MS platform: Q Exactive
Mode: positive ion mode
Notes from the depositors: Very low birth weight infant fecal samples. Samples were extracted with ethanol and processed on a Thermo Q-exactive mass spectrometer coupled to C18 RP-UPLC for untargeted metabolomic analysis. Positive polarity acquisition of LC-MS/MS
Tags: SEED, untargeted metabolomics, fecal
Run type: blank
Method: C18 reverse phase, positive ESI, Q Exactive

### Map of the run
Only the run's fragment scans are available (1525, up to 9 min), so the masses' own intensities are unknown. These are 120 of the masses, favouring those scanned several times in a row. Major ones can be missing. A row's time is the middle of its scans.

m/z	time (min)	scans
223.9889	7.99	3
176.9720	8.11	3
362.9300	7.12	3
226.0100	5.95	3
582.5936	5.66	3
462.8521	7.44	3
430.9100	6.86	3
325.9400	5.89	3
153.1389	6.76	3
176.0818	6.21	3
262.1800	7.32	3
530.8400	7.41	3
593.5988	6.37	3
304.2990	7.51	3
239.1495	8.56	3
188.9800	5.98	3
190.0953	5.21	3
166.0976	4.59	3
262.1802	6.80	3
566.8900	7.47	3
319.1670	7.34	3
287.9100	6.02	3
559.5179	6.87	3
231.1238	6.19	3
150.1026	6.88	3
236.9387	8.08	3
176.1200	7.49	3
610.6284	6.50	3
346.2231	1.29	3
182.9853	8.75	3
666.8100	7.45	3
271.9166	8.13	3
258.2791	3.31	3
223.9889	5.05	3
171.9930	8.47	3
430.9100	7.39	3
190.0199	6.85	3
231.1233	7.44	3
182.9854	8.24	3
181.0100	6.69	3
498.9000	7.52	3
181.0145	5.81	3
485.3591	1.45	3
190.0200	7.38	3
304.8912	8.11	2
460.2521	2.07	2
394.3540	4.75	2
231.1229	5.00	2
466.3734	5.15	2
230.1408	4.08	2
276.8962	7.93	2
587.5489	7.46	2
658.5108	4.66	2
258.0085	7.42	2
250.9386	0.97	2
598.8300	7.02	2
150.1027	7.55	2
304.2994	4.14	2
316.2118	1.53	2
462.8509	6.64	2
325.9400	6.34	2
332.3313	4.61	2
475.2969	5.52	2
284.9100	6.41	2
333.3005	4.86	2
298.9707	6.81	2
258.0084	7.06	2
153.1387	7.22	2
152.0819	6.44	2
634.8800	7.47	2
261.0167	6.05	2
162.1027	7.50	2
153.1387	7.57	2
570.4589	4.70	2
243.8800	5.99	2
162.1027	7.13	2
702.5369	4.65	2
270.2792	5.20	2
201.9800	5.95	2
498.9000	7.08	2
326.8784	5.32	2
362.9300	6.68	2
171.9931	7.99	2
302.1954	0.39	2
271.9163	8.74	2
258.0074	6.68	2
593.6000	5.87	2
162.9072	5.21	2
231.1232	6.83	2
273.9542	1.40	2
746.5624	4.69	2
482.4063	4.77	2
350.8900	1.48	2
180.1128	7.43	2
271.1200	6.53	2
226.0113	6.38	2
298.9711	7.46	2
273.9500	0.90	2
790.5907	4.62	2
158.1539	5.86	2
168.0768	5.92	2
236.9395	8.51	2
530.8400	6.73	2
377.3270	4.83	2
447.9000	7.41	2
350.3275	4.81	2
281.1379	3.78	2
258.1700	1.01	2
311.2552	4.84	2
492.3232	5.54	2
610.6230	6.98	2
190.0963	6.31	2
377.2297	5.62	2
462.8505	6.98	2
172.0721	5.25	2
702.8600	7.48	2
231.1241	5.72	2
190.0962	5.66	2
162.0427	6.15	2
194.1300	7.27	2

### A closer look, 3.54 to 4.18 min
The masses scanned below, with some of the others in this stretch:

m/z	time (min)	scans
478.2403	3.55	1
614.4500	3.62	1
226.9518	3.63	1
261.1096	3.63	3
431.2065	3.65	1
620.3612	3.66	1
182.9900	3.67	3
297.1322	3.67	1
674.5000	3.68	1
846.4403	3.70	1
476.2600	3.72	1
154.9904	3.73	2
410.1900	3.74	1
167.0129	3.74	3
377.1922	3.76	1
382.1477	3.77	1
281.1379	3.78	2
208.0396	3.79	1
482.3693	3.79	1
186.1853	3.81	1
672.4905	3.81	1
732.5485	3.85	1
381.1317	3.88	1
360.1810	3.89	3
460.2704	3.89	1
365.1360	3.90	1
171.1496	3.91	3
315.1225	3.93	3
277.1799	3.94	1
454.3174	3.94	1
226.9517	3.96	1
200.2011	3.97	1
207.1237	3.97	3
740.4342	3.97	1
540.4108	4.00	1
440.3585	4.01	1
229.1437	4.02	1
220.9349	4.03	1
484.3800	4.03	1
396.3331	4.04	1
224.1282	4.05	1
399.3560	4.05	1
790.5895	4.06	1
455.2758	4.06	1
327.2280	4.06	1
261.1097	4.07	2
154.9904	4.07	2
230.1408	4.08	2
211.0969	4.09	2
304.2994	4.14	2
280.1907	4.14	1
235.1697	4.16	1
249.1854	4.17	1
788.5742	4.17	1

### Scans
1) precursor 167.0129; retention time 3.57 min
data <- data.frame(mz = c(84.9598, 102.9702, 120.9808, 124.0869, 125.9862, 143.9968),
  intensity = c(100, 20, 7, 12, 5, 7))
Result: Reads as calcium adduct ion (CaC5H7N2O2+). (p = 0.89)

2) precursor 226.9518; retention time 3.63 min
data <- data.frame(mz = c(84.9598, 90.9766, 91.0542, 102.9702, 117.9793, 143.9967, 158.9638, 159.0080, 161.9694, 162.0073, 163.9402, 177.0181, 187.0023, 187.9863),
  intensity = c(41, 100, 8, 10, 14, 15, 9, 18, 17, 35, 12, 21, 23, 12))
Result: Likely salt cluster ion. (p = 0.94)

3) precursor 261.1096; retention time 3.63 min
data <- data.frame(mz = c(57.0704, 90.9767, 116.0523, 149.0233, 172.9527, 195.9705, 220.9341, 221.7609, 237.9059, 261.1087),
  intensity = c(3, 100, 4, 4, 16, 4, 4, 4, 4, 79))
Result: Composition C13H18NaO4+; not identified further. This ion alone may not settle the call. Some main peaks are unassigned, so the spectrum may be mixed.

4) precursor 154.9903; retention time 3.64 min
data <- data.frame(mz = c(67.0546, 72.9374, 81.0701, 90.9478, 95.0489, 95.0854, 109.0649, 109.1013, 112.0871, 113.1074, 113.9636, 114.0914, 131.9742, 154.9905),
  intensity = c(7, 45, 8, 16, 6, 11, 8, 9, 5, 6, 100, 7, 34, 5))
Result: Reads as iron adduct ion (FeC4H7N2O+). (p = 0.96)

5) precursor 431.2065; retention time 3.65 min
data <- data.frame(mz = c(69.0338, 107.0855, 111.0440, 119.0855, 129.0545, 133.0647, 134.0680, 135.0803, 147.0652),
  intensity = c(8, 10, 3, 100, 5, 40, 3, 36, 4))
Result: Tentative composition C24H31O7+. (p = 0.58).
Fragment ions:
- 69.0338 C4H5O+
- 107.0855 C8H11+
- 119.0855 C9H11+
- 129.0545 C6H9O3+
- 133.0647 C9H9O+
- 135.0803 C9H11O+

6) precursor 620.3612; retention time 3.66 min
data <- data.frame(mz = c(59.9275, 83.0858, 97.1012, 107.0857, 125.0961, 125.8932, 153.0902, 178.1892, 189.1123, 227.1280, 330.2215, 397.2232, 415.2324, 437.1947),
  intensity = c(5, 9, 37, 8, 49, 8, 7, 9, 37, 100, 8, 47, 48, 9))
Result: Tentative composition C30H54NO12+.
Fragment ions:
- 83.0858 C6H11+
- 97.1012 C7H13+
- 107.0857 C8H11+
- 125.0961 C8H13O+
- 153.0902 C9H13O2+
- 189.1123 C9H17O4+
- 227.1280 C12H19O4+
- 330.2215 C24H28N+
- 397.2232 C21H33O7+
- 415.2324 C21H35O8+

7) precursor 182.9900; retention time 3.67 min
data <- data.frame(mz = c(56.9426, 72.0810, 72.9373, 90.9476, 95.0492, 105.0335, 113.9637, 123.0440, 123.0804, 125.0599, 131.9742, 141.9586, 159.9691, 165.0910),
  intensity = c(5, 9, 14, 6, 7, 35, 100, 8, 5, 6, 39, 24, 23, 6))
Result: Likely inorganic or metal-containing ion. (p = 0.80)

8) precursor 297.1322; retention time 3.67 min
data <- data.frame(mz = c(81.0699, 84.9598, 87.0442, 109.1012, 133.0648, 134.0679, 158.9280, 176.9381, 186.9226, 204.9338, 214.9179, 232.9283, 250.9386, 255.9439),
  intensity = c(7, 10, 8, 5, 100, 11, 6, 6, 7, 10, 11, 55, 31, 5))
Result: C15H21O6+; most likely C15H20O6 as [M+H]+. No structure assigned. Some main peaks are unassigned, so the spectrum may be mixed.

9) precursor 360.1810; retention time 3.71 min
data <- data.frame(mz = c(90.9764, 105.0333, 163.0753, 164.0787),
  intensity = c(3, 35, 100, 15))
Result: Tentatively Di(propylene glycol) dibenzoate, CC(COCC(C)OC(=O)c1ccccc1)OC(=O)c1ccccc1 (C20H22O5, [M+NH4]+). (p = 0.63). Class: Benzene and substituted derivatives.
Fragment ions:
- 105.0333 C7H5O+
- 163.0753 C10H11O2+
Chance of each structure for C20H22O5 [M+NH4]+:
- Di(propylene glycol) dibenzoate, CC(COCC(C)OC(=O)c1ccccc1)OC(=O)c1ccccc1, p=0.63
- 2-(2-benzoyloxypropoxy)propyl benzoate, CC(COC(=O)c1ccccc1)OCC(C)OC(=O)c1ccccc1, p=0.14
- 2-(1-benzoyloxypropan-2-yloxy)propyl benzoate, CC(COC(=O)c1ccccc1)OC(C)COC(=O)c1ccccc1, p=0.06
- 3-(3-benzoyloxypropoxy)propyl benzoate, O=C(OCCCOCCCOC(=O)c1ccccc1)c1ccccc1, p=0.04
- not listed, p=0.13

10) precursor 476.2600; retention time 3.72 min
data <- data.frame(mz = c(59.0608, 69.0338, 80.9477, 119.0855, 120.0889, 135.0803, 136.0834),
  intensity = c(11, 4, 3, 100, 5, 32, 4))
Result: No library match. No formula scored well. Small ions: 119.0855 C9H11+, 59.0608 C2H7N2+.

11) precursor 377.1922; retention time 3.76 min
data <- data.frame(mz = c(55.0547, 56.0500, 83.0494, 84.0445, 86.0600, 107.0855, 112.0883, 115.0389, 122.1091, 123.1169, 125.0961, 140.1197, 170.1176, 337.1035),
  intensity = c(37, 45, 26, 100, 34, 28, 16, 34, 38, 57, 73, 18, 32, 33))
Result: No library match. Formula candidates: C16H29N2O8+, score 0.14. Small ions: 123.1169 C9H15+, 115.0389 C5H7O3+, 107.0855 C8H11+, 86.0600 C4H8NO+, 84.0445 C4H6NO+, 56.0500 C3H6N+, 55.0547 C4H7+. Possible markers: 84.0445 (glutamate or glutamine fragment).

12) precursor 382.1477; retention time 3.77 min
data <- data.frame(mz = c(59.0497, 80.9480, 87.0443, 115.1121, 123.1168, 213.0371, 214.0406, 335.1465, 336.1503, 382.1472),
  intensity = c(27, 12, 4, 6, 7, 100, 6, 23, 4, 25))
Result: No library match. Formula candidates: C16H25NNaO8+, score 0.20. Small ions: 123.1168 C9H15+, 59.0497 C3H7O+.

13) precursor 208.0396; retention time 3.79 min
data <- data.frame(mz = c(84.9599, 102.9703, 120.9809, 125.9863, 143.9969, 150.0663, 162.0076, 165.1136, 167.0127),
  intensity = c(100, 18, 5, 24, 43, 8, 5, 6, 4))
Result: Reads as calcium adduct ion (CaC7H10N3O2+). (p = 0.80)

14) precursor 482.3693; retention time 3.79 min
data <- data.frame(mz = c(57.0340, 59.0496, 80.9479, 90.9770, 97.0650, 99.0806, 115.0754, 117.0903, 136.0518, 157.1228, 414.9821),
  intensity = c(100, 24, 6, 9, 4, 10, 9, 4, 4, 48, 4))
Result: C24H52NO8+; most likely C24H48O8 as [M+NH4]+. No structure assigned. (p = 0.86).
Fragment ions:
- 57.0340 C3H5O+
- 59.0496 C3H7O+
- 97.0650 C6H9O+
- 99.0806 C6H11O+
- 115.0754 C6H11O2+
- 117.0903 C6H13O2+
- 157.1228 C9H17O2+
Chance of each structure for C24H48O8 [M+NH4]+:
- C=CCOCC(C)OCC(C)OCC(C)OCC(C)OCC(C)OCC(C)OCC(C)O (in silico), p=0.22
- not listed, p=0.78

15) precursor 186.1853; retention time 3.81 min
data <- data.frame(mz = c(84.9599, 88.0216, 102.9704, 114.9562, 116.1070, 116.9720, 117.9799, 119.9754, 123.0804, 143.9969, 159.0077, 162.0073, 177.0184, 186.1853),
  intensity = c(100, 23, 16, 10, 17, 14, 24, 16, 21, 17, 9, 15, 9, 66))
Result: C11H24NO+; most likely C11H23NO as [M+H]+. No structure assigned. Some main peaks are unassigned, so the spectrum may be mixed.

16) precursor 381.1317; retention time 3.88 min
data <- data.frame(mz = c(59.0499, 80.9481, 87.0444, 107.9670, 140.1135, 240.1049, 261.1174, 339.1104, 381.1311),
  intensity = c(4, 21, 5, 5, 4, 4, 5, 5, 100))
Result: Tentative composition C20H22NaO6+. This scan alone may not settle the call.

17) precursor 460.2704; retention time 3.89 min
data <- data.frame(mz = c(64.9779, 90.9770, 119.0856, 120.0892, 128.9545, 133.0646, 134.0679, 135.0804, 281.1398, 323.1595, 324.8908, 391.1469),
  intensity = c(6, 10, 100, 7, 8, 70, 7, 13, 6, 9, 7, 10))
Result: C26H38NO6+; most likely C26H34O6 as [M+NH4]+. No structure assigned. (p = 0.79).
Fragment ions:
- 119.0856 C9H11+
- 133.0646 C9H9O+
- 135.0804 C9H11O+
- 281.1398 C15H21O5+

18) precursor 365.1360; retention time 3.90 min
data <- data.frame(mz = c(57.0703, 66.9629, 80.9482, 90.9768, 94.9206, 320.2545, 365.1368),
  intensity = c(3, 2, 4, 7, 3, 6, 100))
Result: Composition C20H22NaO5+; not identified further. This ion alone may not settle the call.

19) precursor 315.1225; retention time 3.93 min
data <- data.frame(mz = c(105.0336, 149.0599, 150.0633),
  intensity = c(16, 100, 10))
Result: [M+H]+ of C18H18O5, probably Diethylene glycol dibenzoate, O=C(OCCOCCOC(=O)c1ccccc1)c1ccccc1. (p = 0.84).
Fragment ions:
- 105.0336 C7H5O+ benzoyl
- 149.0599 C9H9O2+ (piece *CCOC(=O)c1ccccc1)
Chance of each structure for C18H18O5 [M+H]+:
- Diethylene glycol dibenzoate, O=C(OCCOCCOC(=O)c1ccccc1)c1ccccc1, p=0.84
- not listed, p=0.16

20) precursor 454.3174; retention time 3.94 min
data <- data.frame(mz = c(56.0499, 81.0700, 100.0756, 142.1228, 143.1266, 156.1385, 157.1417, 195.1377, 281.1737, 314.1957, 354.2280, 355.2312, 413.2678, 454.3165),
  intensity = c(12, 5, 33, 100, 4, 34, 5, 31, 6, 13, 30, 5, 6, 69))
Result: C25H44NO6+; most likely C25H43NO6 as [M+H]+. No structure assigned. (p = 0.76).
Fragment ions:
- 56.0499 C3H6N+
- 81.0700 C6H9+
- 100.0756 C5H10NO+
- 142.1228 C8H16NO+
- 156.1385 C9H18NO+
- 195.1377 C12H19O2+
- 281.1737 C16H25O4+
- 314.1957 C16H28NO5+
- 354.2280 C19H32NO5+
- 454.3165 C25H44NO6+ precursor

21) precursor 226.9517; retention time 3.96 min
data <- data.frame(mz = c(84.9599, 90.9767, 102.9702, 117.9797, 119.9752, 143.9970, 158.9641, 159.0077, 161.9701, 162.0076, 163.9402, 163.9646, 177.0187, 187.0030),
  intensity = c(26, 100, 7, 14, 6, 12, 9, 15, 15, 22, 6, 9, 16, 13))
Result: Likely salt cluster ion. (p = 0.94)

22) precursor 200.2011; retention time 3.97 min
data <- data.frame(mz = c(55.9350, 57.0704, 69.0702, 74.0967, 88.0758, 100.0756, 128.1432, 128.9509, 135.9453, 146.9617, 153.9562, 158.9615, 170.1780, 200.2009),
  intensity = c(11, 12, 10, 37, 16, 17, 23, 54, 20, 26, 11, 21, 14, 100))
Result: C12H26NO+; most likely C12H25NO as [M+H]+. No structure assigned.

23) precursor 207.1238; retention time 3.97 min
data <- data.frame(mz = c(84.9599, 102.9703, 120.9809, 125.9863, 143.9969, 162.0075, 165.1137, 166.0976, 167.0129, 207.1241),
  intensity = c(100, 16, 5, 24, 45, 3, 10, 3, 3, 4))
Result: Tentative composition C10H15N4O+. This spectrum alone may not be enough to confirm it. Some main peaks are unassigned, so the spectrum may be mixed.

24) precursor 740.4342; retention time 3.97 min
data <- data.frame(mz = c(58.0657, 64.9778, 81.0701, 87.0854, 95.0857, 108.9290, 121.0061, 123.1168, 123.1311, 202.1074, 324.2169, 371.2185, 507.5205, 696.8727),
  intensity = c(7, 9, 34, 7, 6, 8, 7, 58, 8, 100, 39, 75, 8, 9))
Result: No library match. Formula candidates: C40H63NNaO10+, score 0.18. Small ions: 123.1168 C9H15+, 95.0857 C7H11+, 81.0701 C6H9+, 58.0657 C3H8N+.

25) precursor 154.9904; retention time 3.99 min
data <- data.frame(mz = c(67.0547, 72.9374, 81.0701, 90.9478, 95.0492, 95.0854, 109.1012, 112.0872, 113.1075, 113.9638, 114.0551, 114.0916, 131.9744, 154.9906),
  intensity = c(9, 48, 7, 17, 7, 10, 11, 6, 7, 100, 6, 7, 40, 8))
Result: Reads as iron adduct ion (FeC4H7N2O+). (p = 0.96)

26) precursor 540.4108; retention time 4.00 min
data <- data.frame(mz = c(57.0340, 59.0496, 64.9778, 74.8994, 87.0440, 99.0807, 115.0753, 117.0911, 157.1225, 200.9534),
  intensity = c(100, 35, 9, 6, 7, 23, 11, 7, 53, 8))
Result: C27H58NO9+; most likely C27H54O9 as [M+NH4]+. No structure assigned. (p = 0.87). Class: Organooxygen compounds.
Fragment ions:
- 57.0340 C3H5O+
- 59.0496 C3H7O+
- 87.0440 C4H7O2+
- 99.0807 C6H11O+
- 115.0753 C6H11O2+
- 117.0911 C6H13O2+
- 157.1225 C9H17O2+
Chance of each structure for C27H54O9 [M+NH4]+:
- C=CCOCC(C)OCC(C)OCC(C)OCC(C)OCC(C)OCC(C)OCC(C)OCC(C)O (in silico), p=0.19
- C=CCOC(C)COC(C)COC(C)COC(C)COC(C)COC(C)COC(C)COC(C)CO (in silico), p=0.03
- not listed, p=0.78

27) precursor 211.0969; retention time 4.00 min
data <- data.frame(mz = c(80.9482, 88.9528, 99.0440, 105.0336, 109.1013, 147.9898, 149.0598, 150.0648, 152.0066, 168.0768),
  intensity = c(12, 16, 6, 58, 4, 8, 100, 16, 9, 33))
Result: Tentatively 2-(2-Hydroxyethoxy)ethyl benzoate, O=C(OCCOCCO)c1ccccc1 (C11H14O4, [M+H]+). (p = 0.57).
Fragment ions:
- 99.0440 C5H7O2+
- 105.0336 C7H5O+
- 109.1013 C8H13+
- 149.0598 C9H9O2+
Chance of each structure for C11H14O4 [M+H]+:
- 2-(2-Hydroxyethoxy)ethyl benzoate, O=C(OCCOCCO)c1ccccc1, p=0.57
- not listed, p=0.43

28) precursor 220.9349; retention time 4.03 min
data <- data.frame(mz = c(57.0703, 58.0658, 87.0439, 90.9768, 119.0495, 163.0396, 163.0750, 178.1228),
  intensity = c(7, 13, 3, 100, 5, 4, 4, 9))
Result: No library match. No formula scored well.

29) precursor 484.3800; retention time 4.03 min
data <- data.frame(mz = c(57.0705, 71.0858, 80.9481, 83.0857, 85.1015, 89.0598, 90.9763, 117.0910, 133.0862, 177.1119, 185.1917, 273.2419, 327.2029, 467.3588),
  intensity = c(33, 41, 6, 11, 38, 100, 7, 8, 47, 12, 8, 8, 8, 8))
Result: Tentatively CCCCCCCCCCOCCOCCOCCOCCOCCOCCOCCO or a related isomer (C24H50O8, [M+NH4]+). (p = 0.66). Class: Organooxygen compounds.
Fragment ions:
- 57.0705 C4H9+
- 71.0858 C5H11+
- 83.0857 C6H11+
- 85.1015 C6H13+
- 89.0598 C4H9O2+
- 117.0910 C6H13O2+
- 133.0862 C6H13O3+
- 177.1119 C8H17O4+
- 327.2029 C14H31O8+
- 467.3588 C24H51O8+

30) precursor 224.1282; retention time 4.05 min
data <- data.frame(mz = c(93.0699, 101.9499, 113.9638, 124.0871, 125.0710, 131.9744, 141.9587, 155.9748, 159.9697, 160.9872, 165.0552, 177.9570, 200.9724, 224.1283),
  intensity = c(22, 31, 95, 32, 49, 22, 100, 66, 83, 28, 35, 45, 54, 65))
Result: Tentative composition C12H18NO3+. This scan alone may not settle the call. Some main peaks are unassigned, so the spectrum may be mixed.

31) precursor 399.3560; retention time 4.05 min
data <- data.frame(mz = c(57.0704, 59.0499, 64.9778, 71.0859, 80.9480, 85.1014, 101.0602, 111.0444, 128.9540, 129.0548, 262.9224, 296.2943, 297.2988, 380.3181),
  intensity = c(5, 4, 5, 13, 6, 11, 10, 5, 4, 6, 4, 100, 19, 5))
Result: Likely pendecamaine, CCCCCCCCCCCCCCCC(=O)NCCC[N+](C)(C)CC(=O)[O-] or a close isomer (C23H46N2O3, [M+H]+). (p = 0.81).
Fragment ions:
- 57.0704 C4H9+
- 71.0859 C5H11+
- 85.1014 C6H13+
- 101.0602 C5H9O2+
- 111.0444 C6H7O2+
- 129.0548 C6H9O3+
- 296.2943 C19H38NO+

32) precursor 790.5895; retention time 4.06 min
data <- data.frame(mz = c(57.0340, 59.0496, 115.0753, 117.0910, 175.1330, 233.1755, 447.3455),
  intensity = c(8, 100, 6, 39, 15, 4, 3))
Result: [M+NH4]+ of C39H80O14, probably CC(O)COC(C)COC(C)COC(C)COC(C)COC(C)COC(C)COC(C)COC(C)COC(C)COC(C)COC(C)COC(C)CO. (p = 0.77). Class: Organooxygen compounds.
Fragment ions:
- 57.0340 C3H5O+
- 59.0496 C3H7O+
- 115.0753 C6H11O2+
- 117.0910 C6H13O2+
- 175.1330 C9H19O3+
Chance of each structure for C39H80O14 [M+NH4]+:
- CC(O)COC(C)COC(C)COC(C)COC(C)COC(C)COC(C)COC(C)COC(C)COC(C)COC(C)COC(C)COC(C)CO, p=0.77
- not listed, p=0.23

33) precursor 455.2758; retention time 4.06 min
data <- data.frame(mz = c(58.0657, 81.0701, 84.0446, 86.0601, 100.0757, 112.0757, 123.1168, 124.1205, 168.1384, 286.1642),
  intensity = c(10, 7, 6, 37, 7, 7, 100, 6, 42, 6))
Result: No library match. Formula candidates: C23H39N2O7+, score 0.22. Small ions: 123.1168 C9H15+, 86.0601 C4H8NO+, 84.0446 C4H6NO+, 81.0701 C6H9+, 58.0657 C3H8N+.

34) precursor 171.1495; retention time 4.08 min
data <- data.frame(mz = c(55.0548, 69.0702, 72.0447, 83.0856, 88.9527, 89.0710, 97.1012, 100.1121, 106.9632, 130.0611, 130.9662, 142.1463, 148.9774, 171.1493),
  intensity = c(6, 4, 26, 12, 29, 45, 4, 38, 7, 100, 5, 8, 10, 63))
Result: C9H19N2O+; most likely C9H18N2O as [M+H]+. No structure assigned.

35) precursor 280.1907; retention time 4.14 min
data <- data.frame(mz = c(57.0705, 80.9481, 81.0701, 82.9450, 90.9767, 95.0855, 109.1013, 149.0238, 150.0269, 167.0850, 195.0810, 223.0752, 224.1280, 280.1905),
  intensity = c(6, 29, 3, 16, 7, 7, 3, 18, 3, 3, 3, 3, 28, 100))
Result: Tentative composition C16H26NO3+. (p = 0.51).
Fragment ions:
- 57.0705 C4H9+
- 81.0701 C6H9+
- 95.0855 C7H11+
- 109.1013 C8H13+
- 149.0238 C8H5O3+
- 167.0850 C13H11+
- 224.1280 C12H18NO3+
- 280.1905 C16H26NO3+ precursor

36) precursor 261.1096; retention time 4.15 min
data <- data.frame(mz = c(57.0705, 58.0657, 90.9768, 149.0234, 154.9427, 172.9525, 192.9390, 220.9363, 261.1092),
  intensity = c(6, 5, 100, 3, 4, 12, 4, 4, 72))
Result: Composition C13H18NaO4+; not identified further. This ion alone may not settle the call. Some main peaks are unassigned, so the spectrum may be mixed.

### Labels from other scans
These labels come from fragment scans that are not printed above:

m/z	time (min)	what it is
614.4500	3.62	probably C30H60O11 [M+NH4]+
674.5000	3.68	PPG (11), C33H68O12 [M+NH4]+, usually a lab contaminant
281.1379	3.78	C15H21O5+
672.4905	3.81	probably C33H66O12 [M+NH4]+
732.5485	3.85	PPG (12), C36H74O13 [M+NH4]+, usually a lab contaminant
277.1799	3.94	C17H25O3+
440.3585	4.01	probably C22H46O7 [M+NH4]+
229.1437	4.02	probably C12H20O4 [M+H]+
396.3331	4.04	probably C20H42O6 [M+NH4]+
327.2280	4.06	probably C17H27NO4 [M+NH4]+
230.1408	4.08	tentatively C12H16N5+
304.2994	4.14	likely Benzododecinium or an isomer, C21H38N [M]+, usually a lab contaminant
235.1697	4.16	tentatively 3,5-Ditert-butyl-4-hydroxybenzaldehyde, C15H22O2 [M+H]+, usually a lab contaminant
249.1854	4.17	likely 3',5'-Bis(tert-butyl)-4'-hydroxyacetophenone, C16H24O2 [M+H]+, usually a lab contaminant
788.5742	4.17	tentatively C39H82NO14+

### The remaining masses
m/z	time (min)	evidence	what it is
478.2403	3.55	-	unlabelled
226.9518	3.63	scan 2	probably a salt cluster ion
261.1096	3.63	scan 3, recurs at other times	probably C13H18NaO4+ (the spectrum may be mixed) (perhaps background, or a peak's tail)
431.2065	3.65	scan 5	tentatively C24H31O7+
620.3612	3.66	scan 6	tentatively C30H54NO12+
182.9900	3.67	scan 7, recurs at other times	probably an inorganic or metal-containing ion (perhaps background, or a peak's tail)
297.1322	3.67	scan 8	probably C15H20O6 [M+H]+ (the spectrum may be mixed)
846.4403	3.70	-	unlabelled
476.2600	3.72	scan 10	unlabelled
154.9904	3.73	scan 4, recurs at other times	probably an iron adduct ion (perhaps background, or a peak's tail)
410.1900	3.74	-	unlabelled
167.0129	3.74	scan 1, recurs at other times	probably a calcium adduct ion (perhaps background, or a peak's tail)
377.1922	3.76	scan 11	unlabelled
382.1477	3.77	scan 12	unlabelled
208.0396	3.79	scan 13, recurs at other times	probably a calcium adduct ion (perhaps background, or a peak's tail)
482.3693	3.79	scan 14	probably C24H48O8 [M+NH4]+
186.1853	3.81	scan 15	probably C11H23NO [M+H]+ (the spectrum may be mixed)
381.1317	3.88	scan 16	tentatively C20H22NaO6+
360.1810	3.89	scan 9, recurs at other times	tentatively Di(propylene glycol) dibenzoate, C20H22O5 [M+NH4]+, usually a lab contaminant (perhaps background, or a peak's tail)
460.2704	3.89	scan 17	probably C26H34O6 [M+NH4]+
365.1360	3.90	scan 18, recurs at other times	probably C20H22NaO5+ (perhaps background, or a peak's tail)
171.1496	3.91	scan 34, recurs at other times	probably C9H18N2O [M+H]+ (perhaps background, or a peak's tail)
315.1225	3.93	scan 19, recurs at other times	likely Diethylene glycol dibenzoate, C18H18O5 [M+H]+, usually a lab contaminant (perhaps background, or a peak's tail)
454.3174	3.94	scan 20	probably C25H43NO6 [M+H]+
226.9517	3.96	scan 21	probably a salt cluster ion
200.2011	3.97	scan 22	probably C12H25NO [M+H]+
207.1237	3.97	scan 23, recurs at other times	tentatively C10H15N4O+ (the spectrum may be mixed) (perhaps background, or a peak's tail)
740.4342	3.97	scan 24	unlabelled
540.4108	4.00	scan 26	probably C27H54O9 [M+NH4]+
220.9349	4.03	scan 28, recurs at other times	unlabelled (perhaps background, or a peak's tail)
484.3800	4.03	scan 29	tentatively CCCCCCCCCCOCCOCCOCCOCCOCCOCCOCCO or an isomer, C24H50O8 [M+NH4]+, usually a lab contaminant
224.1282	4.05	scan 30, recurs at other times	tentatively C12H18NO3+ (the spectrum may be mixed) (perhaps background, or a peak's tail)
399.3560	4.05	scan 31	likely pendecamaine or an isomer, C23H46N2O3 [M+H]+, usually a lab contaminant
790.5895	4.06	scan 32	likely CC(O)COC(C)COC(C)COC(C)COC(C)COC(C)COC(C)COC(C)COC(C)COC(C)COC(C)COC(C)COC(C)CO, C39H80O14 [M+NH4]+, usually a lab contaminant
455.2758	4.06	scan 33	unlabelled
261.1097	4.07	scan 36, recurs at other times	probably C13H18NaO4+ (the spectrum may be mixed) (perhaps background, or a peak's tail)
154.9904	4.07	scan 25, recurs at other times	probably an iron adduct ion (perhaps background, or a peak's tail)
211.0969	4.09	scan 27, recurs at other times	tentatively 2-(2-Hydroxyethoxy)ethyl benzoate, C11H14O4 [M+H]+, usually a lab contaminant (perhaps background, or a peak's tail)
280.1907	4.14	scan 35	tentatively C16H26NO3+